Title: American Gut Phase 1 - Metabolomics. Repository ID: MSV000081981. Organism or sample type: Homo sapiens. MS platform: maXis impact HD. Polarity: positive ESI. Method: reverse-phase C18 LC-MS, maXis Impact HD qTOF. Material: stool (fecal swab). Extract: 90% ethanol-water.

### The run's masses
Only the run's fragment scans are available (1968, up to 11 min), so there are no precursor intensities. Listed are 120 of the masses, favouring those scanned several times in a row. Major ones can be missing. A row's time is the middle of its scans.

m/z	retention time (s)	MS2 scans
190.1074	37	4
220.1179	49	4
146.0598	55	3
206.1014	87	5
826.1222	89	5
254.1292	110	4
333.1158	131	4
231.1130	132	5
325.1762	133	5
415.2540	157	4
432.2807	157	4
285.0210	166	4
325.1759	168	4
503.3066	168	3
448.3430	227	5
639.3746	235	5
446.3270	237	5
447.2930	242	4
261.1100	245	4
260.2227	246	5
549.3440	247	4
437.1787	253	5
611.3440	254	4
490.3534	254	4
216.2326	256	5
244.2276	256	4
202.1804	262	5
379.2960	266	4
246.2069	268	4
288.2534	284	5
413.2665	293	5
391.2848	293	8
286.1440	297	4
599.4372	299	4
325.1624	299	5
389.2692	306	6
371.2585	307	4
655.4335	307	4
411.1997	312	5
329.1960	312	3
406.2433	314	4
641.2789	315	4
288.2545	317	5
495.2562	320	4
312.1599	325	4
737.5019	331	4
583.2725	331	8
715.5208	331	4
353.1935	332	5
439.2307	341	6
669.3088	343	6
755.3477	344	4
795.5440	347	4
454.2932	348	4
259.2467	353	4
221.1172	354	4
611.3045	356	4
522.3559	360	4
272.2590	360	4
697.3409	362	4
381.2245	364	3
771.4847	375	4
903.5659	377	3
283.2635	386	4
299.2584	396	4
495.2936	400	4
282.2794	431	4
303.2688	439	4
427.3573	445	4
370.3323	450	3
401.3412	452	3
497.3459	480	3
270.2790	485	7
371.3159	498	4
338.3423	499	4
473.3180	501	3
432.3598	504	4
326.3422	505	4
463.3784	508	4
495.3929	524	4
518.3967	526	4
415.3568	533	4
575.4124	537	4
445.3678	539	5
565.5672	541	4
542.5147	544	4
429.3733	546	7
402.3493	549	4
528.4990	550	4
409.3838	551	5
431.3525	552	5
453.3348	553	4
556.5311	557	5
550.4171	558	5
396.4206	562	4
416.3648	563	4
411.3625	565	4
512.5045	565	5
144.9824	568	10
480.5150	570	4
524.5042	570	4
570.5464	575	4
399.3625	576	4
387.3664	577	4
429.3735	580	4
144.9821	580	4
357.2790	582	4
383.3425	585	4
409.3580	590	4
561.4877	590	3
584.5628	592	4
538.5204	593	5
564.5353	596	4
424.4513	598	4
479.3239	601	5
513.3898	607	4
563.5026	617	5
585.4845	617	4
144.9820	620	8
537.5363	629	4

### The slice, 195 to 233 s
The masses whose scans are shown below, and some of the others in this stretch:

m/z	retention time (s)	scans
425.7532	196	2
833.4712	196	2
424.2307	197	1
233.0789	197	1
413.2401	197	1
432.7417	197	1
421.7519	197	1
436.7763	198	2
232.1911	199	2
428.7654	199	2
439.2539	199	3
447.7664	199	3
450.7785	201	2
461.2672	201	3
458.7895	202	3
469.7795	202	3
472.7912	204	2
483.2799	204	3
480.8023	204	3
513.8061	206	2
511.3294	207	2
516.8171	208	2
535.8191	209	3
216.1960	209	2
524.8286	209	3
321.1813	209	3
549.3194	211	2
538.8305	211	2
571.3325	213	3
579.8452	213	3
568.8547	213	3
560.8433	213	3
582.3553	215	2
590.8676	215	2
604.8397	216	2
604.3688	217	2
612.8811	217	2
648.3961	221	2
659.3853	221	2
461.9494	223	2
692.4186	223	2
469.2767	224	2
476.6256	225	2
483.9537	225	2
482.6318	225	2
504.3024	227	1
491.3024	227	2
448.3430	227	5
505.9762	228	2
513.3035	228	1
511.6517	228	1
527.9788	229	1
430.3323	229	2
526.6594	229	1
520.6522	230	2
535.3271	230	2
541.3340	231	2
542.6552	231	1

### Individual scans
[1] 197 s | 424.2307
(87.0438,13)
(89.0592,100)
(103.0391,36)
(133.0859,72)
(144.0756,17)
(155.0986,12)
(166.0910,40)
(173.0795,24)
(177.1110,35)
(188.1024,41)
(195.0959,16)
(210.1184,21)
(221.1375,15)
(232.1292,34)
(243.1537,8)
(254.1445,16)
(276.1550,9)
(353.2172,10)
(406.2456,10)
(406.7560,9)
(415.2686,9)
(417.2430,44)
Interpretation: Probably not a sample metabolite as such: magnesium adduct ion, MgC16H37N4O5Cl+. (p = 0.66)

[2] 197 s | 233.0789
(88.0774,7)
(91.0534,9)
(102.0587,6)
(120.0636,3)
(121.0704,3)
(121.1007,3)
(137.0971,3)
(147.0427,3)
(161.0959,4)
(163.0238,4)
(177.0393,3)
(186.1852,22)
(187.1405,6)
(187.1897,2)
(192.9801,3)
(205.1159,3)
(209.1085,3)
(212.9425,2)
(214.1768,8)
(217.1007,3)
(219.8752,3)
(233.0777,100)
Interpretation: Tentative composition C11H14NaO4+. This scan alone may not settle the call.

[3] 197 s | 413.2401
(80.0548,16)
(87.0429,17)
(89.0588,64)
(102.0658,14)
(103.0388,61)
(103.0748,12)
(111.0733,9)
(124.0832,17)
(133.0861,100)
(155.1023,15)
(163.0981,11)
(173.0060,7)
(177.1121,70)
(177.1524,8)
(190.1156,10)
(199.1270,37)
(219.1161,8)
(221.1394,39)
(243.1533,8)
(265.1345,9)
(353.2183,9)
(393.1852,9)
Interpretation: Probably not a sample metabolite as such: magnesium adduct ion, MgC15H39N3O6S+. (p = 0.61)

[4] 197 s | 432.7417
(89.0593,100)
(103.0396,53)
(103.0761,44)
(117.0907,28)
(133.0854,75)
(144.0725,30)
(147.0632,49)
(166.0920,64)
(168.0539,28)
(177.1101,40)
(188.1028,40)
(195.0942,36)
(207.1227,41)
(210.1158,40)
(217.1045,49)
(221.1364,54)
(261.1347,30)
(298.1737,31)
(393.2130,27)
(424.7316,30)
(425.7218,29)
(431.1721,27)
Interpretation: Fragments with one fitting formula: 117.0907 C6H13O2+, 89.0593 C4H9O2+. Often a marker: 89.0593 (polyethylene glycol unit); isomers are possible. No confident formula. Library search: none.

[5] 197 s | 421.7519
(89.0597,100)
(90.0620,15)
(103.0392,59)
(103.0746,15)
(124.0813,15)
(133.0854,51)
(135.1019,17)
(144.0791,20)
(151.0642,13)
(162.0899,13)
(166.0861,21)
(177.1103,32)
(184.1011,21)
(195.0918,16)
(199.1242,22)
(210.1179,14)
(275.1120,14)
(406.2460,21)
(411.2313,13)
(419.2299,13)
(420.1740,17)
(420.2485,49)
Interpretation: Fragments with one fitting formula: 135.1019 C6H15O3+, 103.0392 C4H7O3+, 89.0597 C4H9O2+. Often a marker: 89.0597 (polyethylene glycol unit); isomers are possible. No confident formula. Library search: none.

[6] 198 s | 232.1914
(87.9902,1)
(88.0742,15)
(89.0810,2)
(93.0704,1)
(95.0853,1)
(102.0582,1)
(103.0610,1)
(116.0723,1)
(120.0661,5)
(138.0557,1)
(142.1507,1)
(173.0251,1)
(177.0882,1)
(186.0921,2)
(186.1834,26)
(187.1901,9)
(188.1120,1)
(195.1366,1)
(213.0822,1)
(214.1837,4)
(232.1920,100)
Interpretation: The ion is C12H26NO3+. This scan alone may not settle the call.

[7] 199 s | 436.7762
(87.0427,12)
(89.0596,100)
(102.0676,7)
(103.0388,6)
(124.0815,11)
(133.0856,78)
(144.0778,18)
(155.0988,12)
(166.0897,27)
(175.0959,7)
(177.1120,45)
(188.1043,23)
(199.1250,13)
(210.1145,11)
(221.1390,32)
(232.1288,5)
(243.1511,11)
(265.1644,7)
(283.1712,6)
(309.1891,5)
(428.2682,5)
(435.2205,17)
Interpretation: Fragments with one fitting formula: 133.0856 C6H13O3+, 103.0388 C4H7O3+, 89.0596 C4H9O2+. Often a marker: 133.0856 (polyethylene glycol unit), 89.0596 (polyethylene glycol unit); isomers are possible. No confident formula. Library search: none.

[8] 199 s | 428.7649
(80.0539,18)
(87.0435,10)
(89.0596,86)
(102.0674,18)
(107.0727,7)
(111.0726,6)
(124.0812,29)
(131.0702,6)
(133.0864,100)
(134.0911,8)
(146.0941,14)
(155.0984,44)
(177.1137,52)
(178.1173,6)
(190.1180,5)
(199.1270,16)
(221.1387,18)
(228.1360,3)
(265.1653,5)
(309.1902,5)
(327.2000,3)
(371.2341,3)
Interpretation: Fragments with one fitting formula: 133.0864 C6H13O3+, 131.0702 C6H11O3+, 89.0596 C4H9O2+. Often a marker: 133.0864 (polyethylene glycol unit), 89.0596 (polyethylene glycol unit); isomers are possible. No confident formula. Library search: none.

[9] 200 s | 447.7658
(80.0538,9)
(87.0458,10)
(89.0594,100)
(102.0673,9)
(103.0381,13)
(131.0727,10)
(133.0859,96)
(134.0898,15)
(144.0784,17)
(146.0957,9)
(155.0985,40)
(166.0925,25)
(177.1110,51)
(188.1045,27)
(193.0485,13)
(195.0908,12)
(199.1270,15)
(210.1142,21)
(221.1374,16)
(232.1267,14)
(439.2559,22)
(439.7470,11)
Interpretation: Fragments with one fitting formula: 133.0859 C6H13O3+, 89.0594 C4H9O2+. Often a marker: 133.0859 (polyethylene glycol unit), 89.0594 (polyethylene glycol unit); isomers are possible. No confident formula. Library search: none.

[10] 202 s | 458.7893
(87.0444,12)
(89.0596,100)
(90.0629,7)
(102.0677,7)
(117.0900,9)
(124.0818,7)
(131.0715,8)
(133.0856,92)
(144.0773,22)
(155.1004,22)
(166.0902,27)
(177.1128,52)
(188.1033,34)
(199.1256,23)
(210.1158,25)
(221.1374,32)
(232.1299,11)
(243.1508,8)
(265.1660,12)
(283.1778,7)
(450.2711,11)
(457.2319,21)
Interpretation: Fragments with one fitting formula: 133.0856 C6H13O3+, 89.0596 C4H9O2+, 87.0444 C4H7O2+. Often a marker: 133.0856 (polyethylene glycol unit), 89.0596 (polyethylene glycol unit); isomers are possible. No confident formula. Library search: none.

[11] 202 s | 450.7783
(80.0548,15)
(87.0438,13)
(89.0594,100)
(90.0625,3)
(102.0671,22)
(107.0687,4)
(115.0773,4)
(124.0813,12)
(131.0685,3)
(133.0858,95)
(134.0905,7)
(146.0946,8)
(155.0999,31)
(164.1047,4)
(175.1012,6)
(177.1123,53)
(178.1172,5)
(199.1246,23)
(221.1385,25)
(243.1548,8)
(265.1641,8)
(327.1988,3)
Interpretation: Fragments with one fitting formula: 133.0858 C6H13O3+, 89.0594 C4H9O2+, 87.0438 C4H7O2+. Often a marker: 133.0858 (polyethylene glycol unit), 89.0594 (polyethylene glycol unit); isomers are possible. No confident formula. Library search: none.

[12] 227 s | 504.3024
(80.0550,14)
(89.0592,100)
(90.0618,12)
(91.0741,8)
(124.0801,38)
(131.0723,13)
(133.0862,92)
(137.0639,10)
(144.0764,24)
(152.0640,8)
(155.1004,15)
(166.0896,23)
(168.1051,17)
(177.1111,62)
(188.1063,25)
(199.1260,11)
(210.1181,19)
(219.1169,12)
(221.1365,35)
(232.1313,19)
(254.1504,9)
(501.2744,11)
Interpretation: Tentative composition C21H46NO12+. This scan alone may not settle the call.

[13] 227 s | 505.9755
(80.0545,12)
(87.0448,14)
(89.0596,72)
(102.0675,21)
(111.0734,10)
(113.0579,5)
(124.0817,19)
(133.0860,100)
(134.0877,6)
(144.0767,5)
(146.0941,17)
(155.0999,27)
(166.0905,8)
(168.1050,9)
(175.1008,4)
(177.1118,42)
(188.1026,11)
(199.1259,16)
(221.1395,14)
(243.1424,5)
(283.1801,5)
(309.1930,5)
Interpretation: Fragments with one fitting formula: 133.0860 C6H13O3+, 89.0596 C4H9O2+. Often a marker: 133.0860 (polyethylene glycol unit), 89.0596 (polyethylene glycol unit); isomers are possible. No confident formula. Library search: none.

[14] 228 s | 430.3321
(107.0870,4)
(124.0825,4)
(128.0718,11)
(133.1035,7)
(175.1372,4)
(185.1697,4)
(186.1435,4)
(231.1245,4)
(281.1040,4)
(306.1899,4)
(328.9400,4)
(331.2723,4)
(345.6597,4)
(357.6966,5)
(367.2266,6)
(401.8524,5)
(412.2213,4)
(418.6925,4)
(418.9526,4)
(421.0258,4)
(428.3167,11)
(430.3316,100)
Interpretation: Tentative composition C27H44NO3+.

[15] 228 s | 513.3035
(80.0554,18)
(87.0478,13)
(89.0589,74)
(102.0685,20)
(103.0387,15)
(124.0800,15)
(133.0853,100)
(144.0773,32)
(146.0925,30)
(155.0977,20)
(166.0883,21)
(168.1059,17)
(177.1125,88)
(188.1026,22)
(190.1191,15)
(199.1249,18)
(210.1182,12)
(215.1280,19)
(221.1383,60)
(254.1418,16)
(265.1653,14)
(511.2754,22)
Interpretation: Fragments with one fitting formula: 146.0925 C5H12N3O2+, 103.0387 C4H7O3+. No confident formula. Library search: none.

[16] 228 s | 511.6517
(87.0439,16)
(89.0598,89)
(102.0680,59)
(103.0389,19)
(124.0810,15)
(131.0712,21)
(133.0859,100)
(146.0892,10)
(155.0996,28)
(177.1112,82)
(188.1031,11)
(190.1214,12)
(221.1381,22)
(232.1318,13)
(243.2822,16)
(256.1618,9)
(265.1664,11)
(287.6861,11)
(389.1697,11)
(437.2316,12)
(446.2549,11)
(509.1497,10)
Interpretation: Fragments with one fitting formula: 133.0859 C6H13O3+, 103.0389 C4H7O3+, 89.0598 C4H9O2+, 87.0439 C4H7O2+. Often a marker: 133.0859 (polyethylene glycol unit), 89.0598 (polyethylene glycol unit); isomers are possible. No confident formula. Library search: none.

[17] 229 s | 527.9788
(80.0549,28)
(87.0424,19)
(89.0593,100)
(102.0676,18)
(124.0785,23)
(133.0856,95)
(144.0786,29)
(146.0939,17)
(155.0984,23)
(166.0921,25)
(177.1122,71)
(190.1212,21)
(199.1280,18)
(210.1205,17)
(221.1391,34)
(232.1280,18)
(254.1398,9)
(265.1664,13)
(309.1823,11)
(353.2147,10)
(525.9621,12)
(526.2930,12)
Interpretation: Fragments with one fitting formula: 133.0856 C6H13O3+, 89.0593 C4H9O2+. Often a marker: 133.0856 (polyethylene glycol unit), 89.0593 (polyethylene glycol unit); isomers are possible. No confident formula. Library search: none.

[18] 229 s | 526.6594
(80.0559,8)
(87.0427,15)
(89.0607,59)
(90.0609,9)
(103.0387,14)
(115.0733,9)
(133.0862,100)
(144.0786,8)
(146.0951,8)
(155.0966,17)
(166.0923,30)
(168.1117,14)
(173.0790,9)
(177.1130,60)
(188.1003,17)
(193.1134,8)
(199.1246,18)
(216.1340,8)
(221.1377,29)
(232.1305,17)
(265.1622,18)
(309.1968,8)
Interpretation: Fragments with one fitting formula: 133.0862 C6H13O3+, 103.0387 C4H7O3+. Often a marker: 133.0862 (polyethylene glycol unit); isomers are possible. No confident formula. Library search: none.

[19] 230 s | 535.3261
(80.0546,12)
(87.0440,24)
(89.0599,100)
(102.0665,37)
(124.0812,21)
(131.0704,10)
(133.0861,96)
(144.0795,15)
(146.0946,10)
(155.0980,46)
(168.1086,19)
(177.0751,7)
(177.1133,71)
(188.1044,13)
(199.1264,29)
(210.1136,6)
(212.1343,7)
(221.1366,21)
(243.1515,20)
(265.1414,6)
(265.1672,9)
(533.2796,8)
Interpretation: Tentative composition C30H47O8+. This scan alone may not settle the call.

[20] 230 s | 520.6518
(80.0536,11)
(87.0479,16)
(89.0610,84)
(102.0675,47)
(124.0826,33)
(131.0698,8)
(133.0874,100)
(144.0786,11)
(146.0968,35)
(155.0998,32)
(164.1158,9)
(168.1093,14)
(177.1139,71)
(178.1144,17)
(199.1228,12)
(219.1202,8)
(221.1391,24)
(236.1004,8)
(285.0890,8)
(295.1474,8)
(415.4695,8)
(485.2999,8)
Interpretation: Fragments with one fitting formula: 146.0968 C10H12N+. No confident formula. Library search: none.

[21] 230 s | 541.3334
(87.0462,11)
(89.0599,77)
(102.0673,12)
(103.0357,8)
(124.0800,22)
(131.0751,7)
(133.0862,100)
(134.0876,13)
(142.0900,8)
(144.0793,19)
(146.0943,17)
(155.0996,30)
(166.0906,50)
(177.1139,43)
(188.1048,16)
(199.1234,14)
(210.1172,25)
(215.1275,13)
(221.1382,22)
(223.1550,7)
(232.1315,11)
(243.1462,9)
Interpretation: Fragments with one fitting formula: 133.0862 C6H13O3+, 89.0599 C4H9O2+. Often a marker: 133.0862 (polyethylene glycol unit), 89.0599 (polyethylene glycol unit); isomers are possible. No confident formula. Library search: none.

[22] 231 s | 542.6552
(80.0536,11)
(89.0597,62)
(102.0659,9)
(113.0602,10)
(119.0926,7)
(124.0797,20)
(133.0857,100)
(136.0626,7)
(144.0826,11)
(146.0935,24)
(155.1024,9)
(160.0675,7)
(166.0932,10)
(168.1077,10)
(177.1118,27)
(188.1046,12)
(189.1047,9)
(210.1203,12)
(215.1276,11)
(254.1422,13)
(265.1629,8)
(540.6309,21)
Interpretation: Fragments with one fitting formula: 133.0857 C6H13O3+, 113.0602 C6H9O2+, 102.0659 C3H8N3O+, 89.0597 C4H9O2+. Often a marker: 133.0857 (polyethylene glycol unit), 89.0597 (polyethylene glycol unit); isomers are possible. No confident formula. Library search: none.

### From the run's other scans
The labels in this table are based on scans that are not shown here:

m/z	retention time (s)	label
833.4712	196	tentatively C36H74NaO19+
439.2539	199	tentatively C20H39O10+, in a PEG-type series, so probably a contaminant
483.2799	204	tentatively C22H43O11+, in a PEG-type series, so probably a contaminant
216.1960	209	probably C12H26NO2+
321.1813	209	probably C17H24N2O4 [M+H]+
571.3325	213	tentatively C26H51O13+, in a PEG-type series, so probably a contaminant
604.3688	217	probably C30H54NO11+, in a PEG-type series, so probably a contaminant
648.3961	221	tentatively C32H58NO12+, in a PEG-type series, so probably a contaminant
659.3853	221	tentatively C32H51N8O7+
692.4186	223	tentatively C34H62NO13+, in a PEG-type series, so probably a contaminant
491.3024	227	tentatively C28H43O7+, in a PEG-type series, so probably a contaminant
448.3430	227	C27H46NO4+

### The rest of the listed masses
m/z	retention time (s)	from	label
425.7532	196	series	likely a PEG-type polymer or detergent, one of a series with steps of C2H4O
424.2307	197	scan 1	probably a magnesium adduct ion
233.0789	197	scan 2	tentatively C11H14NaO4+
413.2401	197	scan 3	probably a magnesium adduct ion
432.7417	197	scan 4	not assigned
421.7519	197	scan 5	not assigned
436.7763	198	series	likely a PEG-type polymer or detergent, one of a series with steps of C2H4O
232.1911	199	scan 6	probably C12H26NO3+
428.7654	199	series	likely a PEG-type polymer or detergent, one of a series with steps of C2H4O
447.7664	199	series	likely a PEG-type polymer or detergent, one of a series with steps of C2H4O
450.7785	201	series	likely a PEG-type polymer or detergent, one of a series with steps of C2H4O
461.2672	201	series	likely a PEG-type polymer or detergent, one of a series with steps of C2H4O
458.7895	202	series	likely a PEG-type polymer or detergent, one of a series with steps of C2H4O
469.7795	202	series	likely a PEG-type polymer or detergent, one of a series with steps of C2H4O
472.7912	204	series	likely a PEG-type polymer or detergent, one of a series with steps of C2H4O
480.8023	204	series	likely a PEG-type polymer or detergent, one of a series with steps of C2H4O
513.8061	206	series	likely a PEG-type polymer or detergent, one of a series with steps of C2H4O
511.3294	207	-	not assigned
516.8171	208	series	likely a PEG-type polymer or detergent, one of a series with steps of C2H4O
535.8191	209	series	likely a PEG-type polymer or detergent, one of a series with steps of C2H4O
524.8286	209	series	likely a PEG-type polymer or detergent, one of a series with steps of C2H4O
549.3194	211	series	likely a PEG-type polymer or detergent, one of a series with steps of C2H4O
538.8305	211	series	likely a PEG-type polymer or detergent, one of a series with steps of C2H4O
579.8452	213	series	likely a PEG-type polymer or detergent, one of a series with steps of C2H4O
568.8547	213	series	likely a PEG-type polymer or detergent, one of a series with steps of C2H4O
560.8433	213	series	likely a PEG-type polymer or detergent, one of a series with steps of C2H4O
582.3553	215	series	likely a PEG-type polymer or detergent, one of a series with steps of C2H4O
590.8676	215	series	likely a PEG-type polymer or detergent, one of a series with steps of C2H4O
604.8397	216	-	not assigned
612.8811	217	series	likely a PEG-type polymer or detergent, one of a series with steps of C2H4O
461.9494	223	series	likely a PEG-type polymer or detergent, one of a series with steps of C2H4O
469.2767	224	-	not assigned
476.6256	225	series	likely a PEG-type polymer or detergent, one of a series with steps of C2H4O
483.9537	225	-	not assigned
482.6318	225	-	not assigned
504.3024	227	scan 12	tentatively C21H46NO12+
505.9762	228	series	likely a PEG-type polymer or detergent, one of a series with steps of C2H4O
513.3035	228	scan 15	not assigned
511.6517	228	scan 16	not assigned
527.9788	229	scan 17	not assigned
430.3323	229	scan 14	tentatively C27H44NO3+
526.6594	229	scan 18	not assigned
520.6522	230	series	likely a PEG-type polymer or detergent, one of a series with steps of C2H4O
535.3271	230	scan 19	tentatively C30H47O8+, in a PEG-type series, so probably a contaminant
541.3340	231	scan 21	not assigned
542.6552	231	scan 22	not assigned